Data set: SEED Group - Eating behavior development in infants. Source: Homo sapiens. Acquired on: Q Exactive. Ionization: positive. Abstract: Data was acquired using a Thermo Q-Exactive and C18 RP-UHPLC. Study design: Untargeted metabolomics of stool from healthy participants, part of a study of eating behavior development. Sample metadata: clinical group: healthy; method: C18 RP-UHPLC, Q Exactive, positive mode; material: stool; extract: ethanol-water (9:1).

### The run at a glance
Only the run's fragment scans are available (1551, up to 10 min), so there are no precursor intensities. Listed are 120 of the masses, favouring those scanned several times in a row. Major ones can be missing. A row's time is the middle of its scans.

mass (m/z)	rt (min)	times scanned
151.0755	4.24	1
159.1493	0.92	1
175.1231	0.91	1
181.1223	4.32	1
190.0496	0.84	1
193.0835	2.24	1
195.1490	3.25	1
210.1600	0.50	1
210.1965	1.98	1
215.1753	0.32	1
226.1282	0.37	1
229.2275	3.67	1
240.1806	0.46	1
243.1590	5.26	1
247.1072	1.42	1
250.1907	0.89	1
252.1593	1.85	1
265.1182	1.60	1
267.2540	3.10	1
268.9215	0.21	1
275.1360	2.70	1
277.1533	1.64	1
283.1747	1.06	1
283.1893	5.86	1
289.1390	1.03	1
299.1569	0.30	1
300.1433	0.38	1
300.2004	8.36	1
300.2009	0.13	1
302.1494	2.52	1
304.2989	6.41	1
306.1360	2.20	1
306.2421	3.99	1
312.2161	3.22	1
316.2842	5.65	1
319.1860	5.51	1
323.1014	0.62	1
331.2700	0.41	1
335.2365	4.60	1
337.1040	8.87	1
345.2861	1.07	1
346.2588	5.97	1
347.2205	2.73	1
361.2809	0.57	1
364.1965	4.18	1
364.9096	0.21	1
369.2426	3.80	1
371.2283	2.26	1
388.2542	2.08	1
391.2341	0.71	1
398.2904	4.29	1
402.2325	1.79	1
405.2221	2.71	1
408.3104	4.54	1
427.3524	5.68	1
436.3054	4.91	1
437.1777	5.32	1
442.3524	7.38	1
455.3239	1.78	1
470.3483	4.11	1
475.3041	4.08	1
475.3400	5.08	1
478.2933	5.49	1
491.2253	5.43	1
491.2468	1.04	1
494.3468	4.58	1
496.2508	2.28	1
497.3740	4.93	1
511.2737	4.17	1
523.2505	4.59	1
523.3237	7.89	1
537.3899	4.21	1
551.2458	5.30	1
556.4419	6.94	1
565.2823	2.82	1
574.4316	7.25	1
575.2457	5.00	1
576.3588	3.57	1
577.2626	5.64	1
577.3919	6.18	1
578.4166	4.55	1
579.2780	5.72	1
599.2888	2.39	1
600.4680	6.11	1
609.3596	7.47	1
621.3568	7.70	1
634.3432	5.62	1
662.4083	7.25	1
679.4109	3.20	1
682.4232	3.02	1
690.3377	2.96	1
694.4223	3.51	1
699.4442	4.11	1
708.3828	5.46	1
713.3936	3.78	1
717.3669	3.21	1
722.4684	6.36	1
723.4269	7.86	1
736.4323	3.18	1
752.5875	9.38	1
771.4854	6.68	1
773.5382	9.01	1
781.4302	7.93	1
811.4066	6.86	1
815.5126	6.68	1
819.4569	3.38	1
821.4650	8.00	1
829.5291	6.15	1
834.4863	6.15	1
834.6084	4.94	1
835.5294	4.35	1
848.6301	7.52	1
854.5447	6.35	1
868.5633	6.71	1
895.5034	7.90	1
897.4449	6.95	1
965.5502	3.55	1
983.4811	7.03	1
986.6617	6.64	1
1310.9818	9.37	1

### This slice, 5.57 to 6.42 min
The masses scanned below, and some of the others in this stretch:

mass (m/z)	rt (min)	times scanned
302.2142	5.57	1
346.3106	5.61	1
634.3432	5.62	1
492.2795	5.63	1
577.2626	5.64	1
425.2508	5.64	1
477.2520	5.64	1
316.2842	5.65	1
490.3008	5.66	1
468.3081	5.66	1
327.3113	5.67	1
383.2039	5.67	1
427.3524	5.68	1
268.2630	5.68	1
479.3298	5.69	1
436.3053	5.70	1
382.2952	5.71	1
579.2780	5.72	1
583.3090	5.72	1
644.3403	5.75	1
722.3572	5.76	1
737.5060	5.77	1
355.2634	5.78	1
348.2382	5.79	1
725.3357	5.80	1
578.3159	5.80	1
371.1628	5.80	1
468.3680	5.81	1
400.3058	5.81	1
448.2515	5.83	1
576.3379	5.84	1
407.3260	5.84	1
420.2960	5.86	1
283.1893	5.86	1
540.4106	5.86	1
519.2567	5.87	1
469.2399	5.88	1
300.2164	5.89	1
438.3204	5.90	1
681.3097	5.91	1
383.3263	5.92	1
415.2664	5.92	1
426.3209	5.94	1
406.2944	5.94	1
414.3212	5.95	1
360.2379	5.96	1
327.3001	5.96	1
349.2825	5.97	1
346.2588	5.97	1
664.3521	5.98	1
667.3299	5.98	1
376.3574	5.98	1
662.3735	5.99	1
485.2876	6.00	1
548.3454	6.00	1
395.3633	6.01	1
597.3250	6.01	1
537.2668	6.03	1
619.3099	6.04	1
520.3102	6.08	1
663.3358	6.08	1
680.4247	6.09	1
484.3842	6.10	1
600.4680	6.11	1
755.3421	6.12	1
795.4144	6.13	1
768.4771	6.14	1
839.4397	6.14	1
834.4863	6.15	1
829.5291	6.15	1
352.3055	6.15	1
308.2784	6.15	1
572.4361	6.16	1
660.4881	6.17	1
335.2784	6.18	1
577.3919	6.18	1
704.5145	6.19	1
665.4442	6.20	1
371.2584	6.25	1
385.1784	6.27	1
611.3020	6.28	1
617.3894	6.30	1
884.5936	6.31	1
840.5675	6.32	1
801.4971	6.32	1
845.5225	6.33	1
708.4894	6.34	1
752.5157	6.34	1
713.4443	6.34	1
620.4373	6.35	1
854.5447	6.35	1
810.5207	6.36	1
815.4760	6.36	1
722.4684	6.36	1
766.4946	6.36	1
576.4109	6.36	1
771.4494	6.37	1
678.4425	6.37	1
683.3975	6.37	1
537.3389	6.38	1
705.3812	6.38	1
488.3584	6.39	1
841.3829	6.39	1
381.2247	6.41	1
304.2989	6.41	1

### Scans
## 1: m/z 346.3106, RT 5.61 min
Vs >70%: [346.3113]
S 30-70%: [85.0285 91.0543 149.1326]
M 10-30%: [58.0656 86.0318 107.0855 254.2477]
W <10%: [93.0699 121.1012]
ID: Best ion formula, uncertain: C23H40NO+. Estimated probability 0.86.

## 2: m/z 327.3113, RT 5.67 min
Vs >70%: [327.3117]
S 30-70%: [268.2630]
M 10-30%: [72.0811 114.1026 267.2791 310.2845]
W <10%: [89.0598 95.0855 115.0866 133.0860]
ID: Assigned product ions: 310.2845 C18H36N3O+, 268.2630 C17H34NO+, 267.2791 C17H35N2+, 114.1026 C5H12N3+. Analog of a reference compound (CCCCCCCCCCCCCCC(=O)NCCCCN=C(N)N); mass difference -28.0313, -C2H4. Ion C18H39N4O+, neutral C18H38N4O. Likely change: C2H4 fewer (chain two carbons shorter). The scaffold is a hypothesis.

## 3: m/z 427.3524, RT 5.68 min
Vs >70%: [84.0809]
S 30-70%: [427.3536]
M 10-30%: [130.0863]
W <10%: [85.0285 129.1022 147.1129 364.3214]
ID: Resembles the [M+H]+ spectrum of FA 15:1 amide of lysine (m/z 369.3112); the precursor differs by +C3H6O. That gives C24H46N2O4 ([M+H]+). Treat the relationship as a lead only.

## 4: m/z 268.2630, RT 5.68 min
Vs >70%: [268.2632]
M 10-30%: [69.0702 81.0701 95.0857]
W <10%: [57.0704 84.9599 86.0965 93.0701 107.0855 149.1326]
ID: The ion is C17H34NO+. Estimated probability 0.99.

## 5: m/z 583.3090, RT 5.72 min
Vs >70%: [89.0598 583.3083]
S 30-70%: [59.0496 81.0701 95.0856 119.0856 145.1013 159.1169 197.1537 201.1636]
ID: The ion is C30H47O11+. A better scan would help confirm this. Estimated probability 0.90.

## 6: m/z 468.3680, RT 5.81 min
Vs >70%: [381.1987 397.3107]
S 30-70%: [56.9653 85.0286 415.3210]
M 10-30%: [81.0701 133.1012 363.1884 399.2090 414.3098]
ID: Fragment formulas: 415.3210 C27H43O3+, 397.3107 C27H41O2+, 85.0286 C4H5O2+, 81.0701 C6H9+. acylcarnitine; CAR 20:2;O; C27H49NO5; [M+H]+.

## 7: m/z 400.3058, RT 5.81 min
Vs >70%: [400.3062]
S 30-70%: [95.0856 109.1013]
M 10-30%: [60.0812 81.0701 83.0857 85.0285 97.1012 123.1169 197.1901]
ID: Assigned product ions: 109.1013 C8H13+, 95.0856 C7H11+. The ion is C22H42NO5+. Estimated probability 0.92.

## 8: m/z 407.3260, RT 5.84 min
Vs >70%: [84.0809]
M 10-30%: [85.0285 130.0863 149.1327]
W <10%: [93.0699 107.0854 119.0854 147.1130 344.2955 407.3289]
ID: Peaks explained: 344.2955 C23H38NO+, 149.1327 C11H17+, 130.0863 C6H12NO2+, 107.0854 C8H11+, 85.0285 C4H5O2+, 84.0809 C5H10N+. C24H43N2O3+; most likely C24H42N2O3 as [M+H]+. No structure assigned. Estimated probability 0.84.

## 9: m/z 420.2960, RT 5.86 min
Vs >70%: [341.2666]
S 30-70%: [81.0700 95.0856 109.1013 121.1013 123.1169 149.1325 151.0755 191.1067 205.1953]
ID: C21H42NO7+; most likely C21H38O7 as [M+NH4]+. No structure assigned. Estimated probability 0.94.

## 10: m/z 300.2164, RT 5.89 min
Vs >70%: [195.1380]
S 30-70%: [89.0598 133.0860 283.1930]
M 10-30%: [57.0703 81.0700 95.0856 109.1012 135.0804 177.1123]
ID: Fragments: 195.1380 C12H19O2+, 109.1012 C8H13+. C16H30NO4+; most likely C16H26O4 as [M+NH4]+. No structure assigned. Estimated probability 0.98.

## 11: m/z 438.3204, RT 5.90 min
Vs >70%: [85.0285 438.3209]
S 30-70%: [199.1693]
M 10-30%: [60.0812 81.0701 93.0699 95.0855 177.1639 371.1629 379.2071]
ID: CAR 18:3;O, C25H43NO5, [M+H]+; acylcarnitine by its class-specific fragments. The places of the oxygens and of any double bond are not determined.

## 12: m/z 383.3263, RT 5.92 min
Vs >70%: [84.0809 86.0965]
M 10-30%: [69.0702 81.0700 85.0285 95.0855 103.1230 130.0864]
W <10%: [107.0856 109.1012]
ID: C22H43N2O3+; most likely C22H42N2O3 as [M+H]+. No structure assigned. Estimated probability 0.74.

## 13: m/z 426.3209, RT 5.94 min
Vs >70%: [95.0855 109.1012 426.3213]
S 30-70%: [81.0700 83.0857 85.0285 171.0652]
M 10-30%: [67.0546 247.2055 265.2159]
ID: Assigned ions: 109.1012 C8H13+, 95.0855 C7H11+. Level 3: CAR 17:2;O | C24H43NO5 | [M+H]+. Only the carbons, unsaturation and extra oxygens of the chain are known.

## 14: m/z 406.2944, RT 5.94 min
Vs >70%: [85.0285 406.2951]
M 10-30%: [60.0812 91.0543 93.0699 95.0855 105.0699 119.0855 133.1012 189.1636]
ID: A weak lead: CAR 17:4, C24H39NO4, [M+H]+. Estimated probability 0.70.

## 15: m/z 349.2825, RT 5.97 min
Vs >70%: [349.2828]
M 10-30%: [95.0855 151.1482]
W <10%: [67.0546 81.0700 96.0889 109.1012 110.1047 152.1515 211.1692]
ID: C19H38N2NaO2+; most likely C19H38N2O2 as [M+Na]+. No structure assigned. Estimated probability 0.92. Likely class: Carboximidic acids and derivatives. This ion alone may not settle the call.

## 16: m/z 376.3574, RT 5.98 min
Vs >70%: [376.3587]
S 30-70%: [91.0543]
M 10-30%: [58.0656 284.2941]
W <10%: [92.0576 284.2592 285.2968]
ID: C25H46NO+; most likely C25H46NO as [M]+. No structure assigned. Estimated probability 0.97.
Possible structures for C25H46NO [M]+ (probability): C[N+](C)(CCCCCCCCCCCCCCCCO)Cc1ccccc1 (in silico): 18% | not listed: 82%

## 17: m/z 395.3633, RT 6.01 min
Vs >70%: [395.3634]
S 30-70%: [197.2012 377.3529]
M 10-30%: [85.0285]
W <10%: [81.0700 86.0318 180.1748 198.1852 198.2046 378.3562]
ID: Best ion formula, uncertain: C24H47N2O2+. Estimated probability 0.83.

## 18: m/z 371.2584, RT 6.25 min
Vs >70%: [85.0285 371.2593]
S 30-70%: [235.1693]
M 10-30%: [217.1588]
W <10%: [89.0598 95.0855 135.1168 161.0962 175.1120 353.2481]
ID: Precursor loses H2O to 353.2481. Assigned product ions: 353.2481 C24H33O2+, 235.1693 C15H23O2+, 217.1588 C15H21O+, 161.0962 C11H13O+, 95.0855 C7H11+, 85.0285 C4H5O2+. [M+H]+ of C24H34O3; best candidate, uncertain: 3-oxochola-4,6-dien-24-oate, CC(CCC(=O)O)C1CCC2C3C=CC4=CC(=O)CCC4(C)C3CCC12C. Estimated probability 0.57.
Possible structures for C24H34O3 [M+H]+ (probability): 3-oxochola-4,6-dien-24-oate, CC(CCC(=O)O)C1CCC2C3C=CC4=CC(=O)CCC4(C)C3CCC12C: 57% | CC(CCC(=O)O)C1CCC2C3C=CC4=CCCC(=O)C4(C)C3CCC12C: 6% | CC(CC(=O)O)C1CCC2C3C=CC4=CC(=O)CC(C)C4(C)C3CCC12C: 4% | not listed: 33%

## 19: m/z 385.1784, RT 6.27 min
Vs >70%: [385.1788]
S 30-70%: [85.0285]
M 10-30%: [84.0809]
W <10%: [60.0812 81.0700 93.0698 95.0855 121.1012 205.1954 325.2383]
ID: Fragments with one fitting formula: 95.0855 C7H11+, 85.0285 C4H5O2+, 84.0809 C5H10N+, 81.0700 C6H9+, 60.0812 C3H10N+. Ranked ion formulas (unconfirmed): C18H29N2O5S+ 0.13. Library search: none.

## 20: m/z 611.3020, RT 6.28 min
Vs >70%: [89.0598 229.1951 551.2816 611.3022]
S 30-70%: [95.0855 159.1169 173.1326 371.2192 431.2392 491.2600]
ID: Precursor loses C2H4O2 to 551.2816, C6H12O6 to 431.2392. Fragments with one fitting formula: 173.1326 C13H17+, 159.1169 C12H15+, 95.0855 C7H11+, 89.0598 C4H9O2+. Ranked ion formulas (unconfirmed): C26H47N2O14+ 0.20. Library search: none.

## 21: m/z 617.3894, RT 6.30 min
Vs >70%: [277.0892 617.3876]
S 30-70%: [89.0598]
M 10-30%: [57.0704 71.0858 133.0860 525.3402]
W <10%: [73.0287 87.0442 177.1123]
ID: Fragments with one fitting formula: 89.0598 C4H9O2+, 87.0442 C4H7O2+, 73.0287 C3H5O2+, 71.0858 C5H11+, 57.0704 C4H9+. Formula: undetermined. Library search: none.

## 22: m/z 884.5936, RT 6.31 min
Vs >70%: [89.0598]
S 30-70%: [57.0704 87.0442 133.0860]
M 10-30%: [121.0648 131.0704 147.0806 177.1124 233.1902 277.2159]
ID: Fragments: 277.2159 C18H29O2+, 233.1902 C16H25O+, 121.0648 C8H9O+, 89.0598 C4H9O2+, 87.0442 C4H7O2+, 57.0704 C4H9+. [M+NH4]+ of C44H82O16; best candidate, uncertain: CC(C)(C)CC(C)(C)c1ccc(OCCOCCOCCOCCOCCOCCOCCOCCOCCOCCOCCOCCOCCOCCOCCO)cc1. Estimated probability 0.55.
Possible structures for C44H82O16 [M+NH4]+ (probability): CC(C)(C)CC(C)(C)c1ccc(OCCOCCOCCOCCOCCOCCOCCOCCOCCOCCOCCOCCOCCOCCOCCO)cc1: 55% | not listed: 45%

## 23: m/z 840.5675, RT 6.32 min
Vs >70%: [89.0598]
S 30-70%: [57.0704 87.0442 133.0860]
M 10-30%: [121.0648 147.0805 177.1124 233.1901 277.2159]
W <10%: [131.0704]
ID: Fragments: 277.2159 C18H29O2+, 89.0598 C4H9O2+, 87.0442 C4H7O2+, 57.0704 C4H9+. C42H82NO15+; most likely C42H78O15 as [M+NH4]+. No structure assigned. Estimated probability 0.72.

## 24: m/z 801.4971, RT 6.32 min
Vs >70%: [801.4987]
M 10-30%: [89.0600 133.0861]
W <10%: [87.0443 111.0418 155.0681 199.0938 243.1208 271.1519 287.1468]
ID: Fragments with one fitting formula: 89.0600 C4H9O2+, 87.0443 C4H7O2+. Formula: undetermined. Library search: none.

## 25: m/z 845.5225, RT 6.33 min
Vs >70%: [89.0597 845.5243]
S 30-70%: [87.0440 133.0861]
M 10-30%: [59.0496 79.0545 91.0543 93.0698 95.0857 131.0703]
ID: Appears at about the same time as scan 23, and the two masses fit one molecule, C42H78O15, as [M+NH4]+ there and [M+Na]+ here. The ion is then C42H78NaO15+.

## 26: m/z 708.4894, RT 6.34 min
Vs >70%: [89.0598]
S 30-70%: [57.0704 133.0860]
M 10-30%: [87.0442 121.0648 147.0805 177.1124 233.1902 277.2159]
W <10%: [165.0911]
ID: Peaks explained: 277.2159 C18H29O2+, 89.0598 C4H9O2+, 87.0442 C4H7O2+, 57.0704 C4H9+. [M+NH4]+ of C36H66O12, probably Octoxynol-11, CC(C)(C)CC(C)(C)c1ccc(OCCOCCOCCOCCOCCOCCOCCOCCOCCOCCOCCO)cc1. Estimated probability 0.75. Likely class: Benzene and substituted derivatives.
Possible structures for C36H66O12 [M+NH4]+ (probability): Octoxynol-11, CC(C)(C)CC(C)(C)c1ccc(OCCOCCOCCOCCOCCOCCOCCOCCOCCOCCOCCO)cc1: 75% | CCCCCCCCc1ccc(OCCOCCOCCOCCOCCOCCOCCOCCOCCOCCOCCO)cc1: 3% | not listed: 22%

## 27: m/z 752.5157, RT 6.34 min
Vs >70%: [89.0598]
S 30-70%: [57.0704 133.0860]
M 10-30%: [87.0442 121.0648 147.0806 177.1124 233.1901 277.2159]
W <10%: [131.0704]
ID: [M+NH4]+ of C38H70O13, probably CC(C)(C)CC(C)(C)c1ccc(OCCOCCOCCOCCOCCOCCOCCOCCOCCOCCOCCOCCO)cc1. Estimated probability 0.75.
Possible structures for C38H70O13 [M+NH4]+ (probability): CC(C)(C)CC(C)(C)c1ccc(OCCOCCOCCOCCOCCOCCOCCOCCOCCOCCOCCOCCO)cc1: 75% | CCCCCCCCc1ccc(OCCOCCOCCOCCOCCOCCOCCOCCOCCOCCOCCOCCO)cc1: 4% | not listed: 21%

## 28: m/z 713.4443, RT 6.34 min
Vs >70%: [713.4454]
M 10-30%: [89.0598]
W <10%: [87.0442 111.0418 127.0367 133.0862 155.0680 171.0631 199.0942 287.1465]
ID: Elutes with scan 26, and together they fit one molecule, C36H66O12, as [M+NH4]+ there and [M+Na]+ here. That would make the ion C36H66NaO12+.
Possible structures for C36H66O12 [M+Na]+ (probability): CCCCCCCCc1ccc(OCCOCCOCCOCCOCCOCCOCCOCCOCCOCCOCCO)cc1: 28% | Octoxynol-11, CC(C)(C)CC(C)(C)c1ccc(OCCOCCOCCOCCOCCOCCOCCOCCOCCOCCOCCO)cc1: 21% | not listed: 51%

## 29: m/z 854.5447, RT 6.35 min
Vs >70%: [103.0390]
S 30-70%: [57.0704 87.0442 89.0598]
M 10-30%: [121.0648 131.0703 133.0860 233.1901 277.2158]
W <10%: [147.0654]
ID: Fragments with one fitting formula: 121.0648 C8H9O+, 103.0390 C4H7O3+, 89.0598 C4H9O2+, 87.0442 C4H7O2+, 57.0704 C4H9+. Formula: undetermined. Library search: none.

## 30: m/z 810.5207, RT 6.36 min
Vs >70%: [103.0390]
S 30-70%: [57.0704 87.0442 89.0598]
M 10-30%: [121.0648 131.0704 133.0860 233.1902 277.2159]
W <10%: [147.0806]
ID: Peaks explained: 103.0390 C4H7O3+, 57.0704 C4H9+. C40H76NO15+; most likely C40H72O15 as [M+NH4]+. No structure assigned. Estimated probability 0.96. Likely class: Benzene and substituted derivatives.
Possible structures for C40H72O15 [M+NH4]+ (probability): CCCCCCCCc1ccc(OCCOCCOCCOCCOCCOCCOCCOCCOCCOCCOCCOCCOCC(=O)O)cc1: 18% | CC(C)(C)CC(C)(C)c1ccc(OCCOCCOCCOCCOCCOCCOCCOCCOCCOCCOCCOCCOCC(=O)O)cc1 (in silico): 16% | not listed: 66%

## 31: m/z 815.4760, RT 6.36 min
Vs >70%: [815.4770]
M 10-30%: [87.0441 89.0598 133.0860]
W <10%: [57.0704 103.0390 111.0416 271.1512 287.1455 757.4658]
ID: Elutes with scan 30, and together they fit one molecule, C40H72O15, as [M+NH4]+ there and [M+Na]+ here. That would make the ion C40H72NaO15+.

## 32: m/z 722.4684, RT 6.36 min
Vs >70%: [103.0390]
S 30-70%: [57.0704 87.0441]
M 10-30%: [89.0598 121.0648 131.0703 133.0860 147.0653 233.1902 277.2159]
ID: C36H68NO13+; most likely C36H64O13 as [M+NH4]+. No structure assigned. Estimated probability 0.97.
Possible structures for C36H64O13 [M+NH4]+ (probability): CC(C)(C)CC(C)(C)c1ccc(OCCOCCOCCOCCOCCOCCOCCOCCOCCOCCOCC(=O)O)cc1: 49% | CCCCCCCCc1ccc(OCCOCCOCCOCCOCCOCCOCCOCCOCCOCCOCC(=O)O)cc1: 27% | not listed: 24%

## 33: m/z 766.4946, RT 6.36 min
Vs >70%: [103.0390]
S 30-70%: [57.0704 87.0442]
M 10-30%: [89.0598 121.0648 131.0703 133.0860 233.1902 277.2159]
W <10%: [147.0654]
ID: Peaks explained: 103.0390 C4H7O3+, 87.0442 C4H7O2+, 57.0704 C4H9+. C38H72NO14+; most likely C38H68O14 as [M+NH4]+. No structure assigned. Estimated probability 0.97.
Possible structures for C38H68O14 [M+NH4]+ (probability): CCCCCCCCc1ccc(OCCOCCOCCOCCOCCOCCOCCOCCOCCOCCOCCOCC(=O)O)cc1: 16% | CC(C)(C)CC(C)(C)c1ccc(OCCOCCOCCOCCOCCOCCOCCOCCOCCOCCOCCOCC(=O)O)cc1 (in silico): 16% | not listed: 68%

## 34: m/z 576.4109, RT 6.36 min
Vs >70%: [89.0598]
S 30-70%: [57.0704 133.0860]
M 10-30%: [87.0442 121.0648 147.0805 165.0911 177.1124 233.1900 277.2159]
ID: [M+NH4]+ of C30H54O9; best candidate, uncertain: Anapoe-X-114, CC(C)(C)CC(C)(C)c1ccc(OCCOCCOCCOCCOCCOCCOCCOCCO)cc1. Estimated probability 0.54.
Possible structures for C30H54O9 [M+NH4]+ (probability): Anapoe-X-114, CC(C)(C)CC(C)(C)c1ccc(OCCOCCOCCOCCOCCOCCOCCOCCO)cc1: 54% | CCCCCCCCc1ccc(OCCOCCOCCOCCOCCOCCOCCOCCO)cc1: 11% | not listed: 35%

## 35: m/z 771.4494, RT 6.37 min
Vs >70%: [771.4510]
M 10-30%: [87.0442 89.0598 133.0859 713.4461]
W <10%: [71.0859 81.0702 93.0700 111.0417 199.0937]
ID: Elutes with scan 33, and the two masses fit one molecule, C38H68O14, as [M+NH4]+ there and [M+Na]+ here. That would make the ion C38H68NaO14+.

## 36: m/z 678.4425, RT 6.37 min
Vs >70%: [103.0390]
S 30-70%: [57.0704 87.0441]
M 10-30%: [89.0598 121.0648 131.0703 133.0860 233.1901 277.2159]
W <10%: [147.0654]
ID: Peaks explained: 277.2159 C18H29O2+, 233.1901 C16H25O+, 103.0390 C4H7O3+, 89.0598 C4H9O2+, 87.0441 C4H7O2+, 57.0704 C4H9+. C34H64NO12+; most likely C34H60O12 as [M+NH4]+. No structure assigned. Estimated probability 0.98.
Possible structures for C34H60O12 [M+NH4]+ (probability): CC(C)(C)CC(C)(C)c1ccc(OCCOCCOCCOCCOCCOCCOCCOCCOCCOCC(=O)O)cc1 (in silico): 13% | CCCCCCCCc1ccc(OCCOCCOCCOCCOCCOCCOCCOCCOCCOCC(=O)O)cc1: 9% | not listed: 78%

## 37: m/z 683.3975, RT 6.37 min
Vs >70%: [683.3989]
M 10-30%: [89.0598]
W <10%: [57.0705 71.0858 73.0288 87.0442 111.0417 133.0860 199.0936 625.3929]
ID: Comes out with scan 36, and together they fit one molecule, C34H60O12, as [M+NH4]+ there and [M+Na]+ here. That would make the ion C34H60NaO12+.

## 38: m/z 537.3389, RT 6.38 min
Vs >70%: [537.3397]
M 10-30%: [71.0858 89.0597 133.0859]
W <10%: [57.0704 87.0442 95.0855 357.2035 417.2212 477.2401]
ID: [M+Na]+ of C28H50O8; best candidate, uncertain: CC(C)(C)CC(C)(C)c1ccc(OCCOCCOCCOCCOCCOCCOCCO)cc1. This ion alone may not settle the call. Estimated probability 0.56.

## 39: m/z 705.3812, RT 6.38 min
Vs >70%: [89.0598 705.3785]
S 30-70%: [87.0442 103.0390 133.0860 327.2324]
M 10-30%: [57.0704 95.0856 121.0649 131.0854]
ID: Comes out with scan 36, and together they fit one molecule, C34H60O12, as [M+NH4]+ there and [M+2Na-H]+ here. Without that clue: Fragments with one fitting formula: 103.0390 C4H7O3+, 95.0856 C7H11+, 89.0598 C4H9O2+, 87.0442 C4H7O2+, 57.0704 C4H9+. Ranked ion formulas (unconfirmed): C31H62O15P+ 0.22; C33H57N2O14+ 0.12; C38H57O12+ 0.11. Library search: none.

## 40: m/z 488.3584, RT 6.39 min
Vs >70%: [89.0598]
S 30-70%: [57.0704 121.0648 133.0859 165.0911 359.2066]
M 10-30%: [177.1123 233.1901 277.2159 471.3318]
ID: Precursor loses NH3 to 471.3318. Peaks explained: 121.0648 C8H9O+, 57.0704 C4H9+. [M+NH4]+ of C26H46O7, probably CC(C)(C)CC(C)(C)c1ccc(OCCOCCOCCOCCOCCOCCO)cc1. Estimated probability 0.77.
Possible structures for C26H46O7 [M+NH4]+ (probability): CC(C)(C)CC(C)(C)c1ccc(OCCOCCOCCOCCOCCOCCO)cc1: 77% | not listed: 23%

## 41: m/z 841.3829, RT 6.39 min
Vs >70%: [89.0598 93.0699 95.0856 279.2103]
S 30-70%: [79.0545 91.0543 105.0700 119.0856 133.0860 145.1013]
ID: Fragments with one fitting formula: 95.0856 C7H11+, 93.0699 C7H9+, 91.0543 C7H7+, 89.0598 C4H9O2+, 79.0545 C6H7+. Formula: undetermined. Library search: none.

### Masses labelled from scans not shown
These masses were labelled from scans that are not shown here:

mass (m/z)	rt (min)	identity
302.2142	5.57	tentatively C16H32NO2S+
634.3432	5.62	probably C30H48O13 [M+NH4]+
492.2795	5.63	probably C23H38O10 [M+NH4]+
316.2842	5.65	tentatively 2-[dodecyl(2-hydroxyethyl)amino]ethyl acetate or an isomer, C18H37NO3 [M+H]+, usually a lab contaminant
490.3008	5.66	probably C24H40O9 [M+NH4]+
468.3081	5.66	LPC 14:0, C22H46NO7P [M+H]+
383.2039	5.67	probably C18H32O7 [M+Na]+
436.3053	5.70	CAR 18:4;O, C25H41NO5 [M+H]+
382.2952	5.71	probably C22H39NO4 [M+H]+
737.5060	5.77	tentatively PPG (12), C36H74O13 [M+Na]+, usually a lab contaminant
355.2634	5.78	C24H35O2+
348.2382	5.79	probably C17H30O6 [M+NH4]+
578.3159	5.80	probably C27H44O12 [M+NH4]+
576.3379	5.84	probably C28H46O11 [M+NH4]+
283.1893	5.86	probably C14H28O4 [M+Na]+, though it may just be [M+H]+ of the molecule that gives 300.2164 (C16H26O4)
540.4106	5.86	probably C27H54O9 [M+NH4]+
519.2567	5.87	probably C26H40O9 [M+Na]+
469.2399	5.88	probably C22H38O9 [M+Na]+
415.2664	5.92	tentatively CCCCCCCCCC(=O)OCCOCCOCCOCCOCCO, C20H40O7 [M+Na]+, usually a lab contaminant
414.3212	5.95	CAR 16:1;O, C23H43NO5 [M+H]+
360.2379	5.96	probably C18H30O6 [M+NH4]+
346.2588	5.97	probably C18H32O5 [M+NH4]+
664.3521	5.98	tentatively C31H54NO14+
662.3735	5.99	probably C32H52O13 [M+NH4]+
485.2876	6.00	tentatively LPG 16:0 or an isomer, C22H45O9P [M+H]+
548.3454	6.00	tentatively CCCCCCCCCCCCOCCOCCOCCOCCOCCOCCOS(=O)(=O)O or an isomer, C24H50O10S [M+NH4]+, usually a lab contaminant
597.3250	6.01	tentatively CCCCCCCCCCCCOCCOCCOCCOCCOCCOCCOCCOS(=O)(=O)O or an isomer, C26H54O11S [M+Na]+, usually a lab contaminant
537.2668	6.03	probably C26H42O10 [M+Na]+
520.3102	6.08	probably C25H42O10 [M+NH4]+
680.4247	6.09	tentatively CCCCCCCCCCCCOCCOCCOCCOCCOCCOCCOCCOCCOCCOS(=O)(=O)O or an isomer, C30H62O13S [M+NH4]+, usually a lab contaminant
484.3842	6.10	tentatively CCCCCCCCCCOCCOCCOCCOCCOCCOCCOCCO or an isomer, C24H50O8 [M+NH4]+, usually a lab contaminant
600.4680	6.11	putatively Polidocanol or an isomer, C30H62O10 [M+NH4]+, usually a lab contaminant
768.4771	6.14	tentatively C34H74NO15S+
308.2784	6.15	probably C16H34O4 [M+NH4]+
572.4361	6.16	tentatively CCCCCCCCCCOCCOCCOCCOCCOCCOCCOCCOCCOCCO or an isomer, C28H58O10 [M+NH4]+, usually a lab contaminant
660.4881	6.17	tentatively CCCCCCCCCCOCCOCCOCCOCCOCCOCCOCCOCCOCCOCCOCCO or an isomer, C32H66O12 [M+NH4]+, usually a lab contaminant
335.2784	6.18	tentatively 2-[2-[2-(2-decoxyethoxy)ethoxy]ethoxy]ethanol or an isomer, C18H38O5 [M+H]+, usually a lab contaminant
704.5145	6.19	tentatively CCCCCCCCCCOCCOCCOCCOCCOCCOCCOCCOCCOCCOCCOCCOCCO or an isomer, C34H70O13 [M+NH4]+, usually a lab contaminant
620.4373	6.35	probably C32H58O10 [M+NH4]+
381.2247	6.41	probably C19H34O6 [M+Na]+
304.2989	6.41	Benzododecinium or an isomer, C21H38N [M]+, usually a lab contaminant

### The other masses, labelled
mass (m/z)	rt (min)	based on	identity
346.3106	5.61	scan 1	tentatively C23H40NO+
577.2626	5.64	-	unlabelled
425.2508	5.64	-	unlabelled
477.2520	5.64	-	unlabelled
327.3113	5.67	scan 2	C18H39N4O+
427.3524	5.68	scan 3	probably C24H46N2O4 [M+H]+
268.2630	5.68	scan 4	C17H34NO+
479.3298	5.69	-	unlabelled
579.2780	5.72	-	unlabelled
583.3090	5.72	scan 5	probably C30H47O11+
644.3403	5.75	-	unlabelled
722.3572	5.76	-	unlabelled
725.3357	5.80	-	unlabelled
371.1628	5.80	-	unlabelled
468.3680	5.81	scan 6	CAR 20:2;O, C27H49NO5 [M+H]+
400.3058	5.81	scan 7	C22H42NO5+
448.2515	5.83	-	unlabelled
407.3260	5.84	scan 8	probably C24H42N2O3 [M+H]+
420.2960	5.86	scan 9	probably C21H38O7 [M+NH4]+
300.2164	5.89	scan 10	probably C16H26O4 [M+NH4]+
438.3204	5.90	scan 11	CAR 18:3;O, C25H43NO5 [M+H]+
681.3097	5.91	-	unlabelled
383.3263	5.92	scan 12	probably C22H42N2O3 [M+H]+
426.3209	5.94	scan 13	CAR 17:2;O, C24H43NO5 [M+H]+
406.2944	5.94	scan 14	tentatively CAR 17:4, C24H39NO4 [M+H]+
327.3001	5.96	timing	probably [M+H]+ of the molecule that gives 349.2825 (C19H38N2O2)
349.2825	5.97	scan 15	probably C19H38N2O2 [M+Na]+
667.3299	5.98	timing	probably [M+Na]+ of the molecule that gives 662.3735 (C32H52O13)
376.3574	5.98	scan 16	probably C25H46NO [M]+
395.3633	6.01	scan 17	tentatively C24H47N2O2+
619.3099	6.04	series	likely a PEG-type polymer or detergent, in a series with steps of C2H4O
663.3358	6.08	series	likely a PEG-type polymer or detergent, in a series with steps of C2H4O
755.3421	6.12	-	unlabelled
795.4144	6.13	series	likely a PEG-type polymer or detergent, in a series with steps of C2H4O
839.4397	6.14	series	likely a PEG-type polymer or detergent, in a series with steps of C2H4O
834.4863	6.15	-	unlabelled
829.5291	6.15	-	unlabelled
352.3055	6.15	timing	probably [M+NH4]+ of the molecule that gives 335.2784 (C18H38O5), usually a lab contaminant
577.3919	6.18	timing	probably [M+Na]+ of the molecule that gives 572.4361 (tentatively CCCCCCCCCCOCCOCCOCCOCCOCCOCCOCCOCCOCCO or an isomer), usually a lab contaminant
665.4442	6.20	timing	probably [M+Na]+ of the molecule that gives 660.4881 (tentatively CCCCCCCCCCOCCOCCOCCOCCOCCOCCOCCOCCOCCOCCOCCO or an isomer), usually a lab contaminant
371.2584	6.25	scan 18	tentatively 3-oxochola-4,6-dien-24-oate, C24H34O3 [M+H]+
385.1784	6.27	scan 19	unlabelled
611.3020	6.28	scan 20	unlabelled
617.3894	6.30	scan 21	unlabelled
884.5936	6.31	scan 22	tentatively CC(C)(C)CC(C)(C)c1ccc(OCCOCCOCCOCCOCCOCCOCCOCCOCCOCCOCCOCCOCCOCCOCCO)cc1, C44H82O16 [M+NH4]+, usually a lab contaminant
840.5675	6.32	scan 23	probably C42H78O15 [M+NH4]+
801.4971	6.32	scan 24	unlabelled
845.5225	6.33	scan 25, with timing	probably [M+Na]+ of the molecule that gives 840.5675 (C42H78O15)
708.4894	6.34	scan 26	likely Octoxynol-11, C36H66O12 [M+NH4]+, usually a lab contaminant
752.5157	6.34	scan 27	likely CC(C)(C)CC(C)(C)c1ccc(OCCOCCOCCOCCOCCOCCOCCOCCOCCOCCOCCOCCO)cc1, C38H70O13 [M+NH4]+, usually a lab contaminant
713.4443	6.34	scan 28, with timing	probably [M+Na]+ of the molecule that gives 708.4894 (likely Octoxynol-11), usually a lab contaminant
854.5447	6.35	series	likely a PEG-type polymer or detergent, in a series with steps of C2H4O
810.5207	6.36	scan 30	probably C40H72O15 [M+NH4]+, in a PEG-type series, so probably a contaminant
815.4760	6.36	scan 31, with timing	probably [M+Na]+ of the molecule that gives 810.5207 (C40H72O15), in a PEG-type series, so probably a contaminant
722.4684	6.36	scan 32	probably C36H64O13 [M+NH4]+, in a PEG-type series, so probably a contaminant
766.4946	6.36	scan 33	probably C38H68O14 [M+NH4]+, in a PEG-type series, so probably a contaminant
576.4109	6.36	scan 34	tentatively Anapoe-X-114, C30H54O9 [M+NH4]+, usually a lab contaminant
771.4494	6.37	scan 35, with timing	probably [M+Na]+ of the molecule that gives 766.4946 (C38H68O14), in a PEG-type series, so probably a contaminant
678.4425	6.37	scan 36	probably C34H60O12 [M+NH4]+, in a PEG-type series, so probably a contaminant
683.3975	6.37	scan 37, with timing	probably [M+Na]+ of the molecule that gives 678.4425 (C34H60O12), in a PEG-type series, so probably a contaminant
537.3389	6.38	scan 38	tentatively CC(C)(C)CC(C)(C)c1ccc(OCCOCCOCCOCCOCCOCCOCCO)cc1, C28H50O8 [M+Na]+, usually a lab contaminant
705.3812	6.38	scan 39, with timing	probably [M+2Na-H]+ of the molecule that gives 678.4425 (C34H60O12), in a PEG-type series, so probably a contaminant
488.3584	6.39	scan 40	likely CC(C)(C)CC(C)(C)c1ccc(OCCOCCOCCOCCOCCOCCO)cc1, C26H46O7 [M+NH4]+, usually a lab contaminant
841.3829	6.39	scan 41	unlabelled

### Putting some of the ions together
- At 5.97 min, 2 masses probably come from one molecule, C19H38N2O2: 349.2825 [M+Na]+ and 327.3001 [M+H]+.
- At 5.99 min, 2 masses probably come from one molecule, C32H52O13: 662.3735 [M+NH4]+ and 667.3299 [M+Na]+.
- At 6.16 min, 2 masses probably come from one molecule, tentatively CCCCCCCCCCOCCOCCOCCOCCOCCOCCOCCOCCOCCO or an isomer (C28H58O10), usually a lab contaminant: 572.4361 [M+NH4]+ and 577.3919 [M+Na]+.
- At 6.17 min, 2 masses probably come from one molecule, tentatively CCCCCCCCCCOCCOCCOCCOCCOCCOCCOCCOCCOCCOCCOCCO or an isomer (C32H66O12), usually a lab contaminant: 660.4881 [M+NH4]+ and 665.4442 [M+Na]+.
- At 6.18 min, 2 masses probably come from one molecule, tentatively 2-[2-[2-(2-decoxyethoxy)ethoxy]ethoxy]ethanol or an isomer (C18H38O5), usually a lab contaminant: 335.2784 [M+H]+ and 352.3055 [M+NH4]+.
- At 6.32 min, 2 masses probably come from one molecule, C42H78O15: 840.5675 [M+NH4]+ and 845.5225 [M+Na]+.
- At 6.34 min, 2 masses probably come from one molecule, likely Octoxynol-11 (C36H66O12), usually a lab contaminant: 708.4894 [M+NH4]+ and 713.4443 [M+Na]+.
- At 6.36 min, 2 masses probably come from one molecule, C40H72O15, in a PEG-type series, so probably a contaminant: 810.5207 [M+NH4]+ and 815.4760 [M+Na]+.
- At 6.36 min, 2 masses probably come from one molecule, C38H68O14, in a PEG-type series, so probably a contaminant: 766.4946 [M+NH4]+ and 771.4494 [M+Na]+.
- At 6.37 min, 3 masses probably come from one molecule, C34H60O12, in a PEG-type series, so probably a contaminant: 678.4425 [M+NH4]+, 683.3975 [M+Na]+ and 705.3812 [M+2Na-H]+.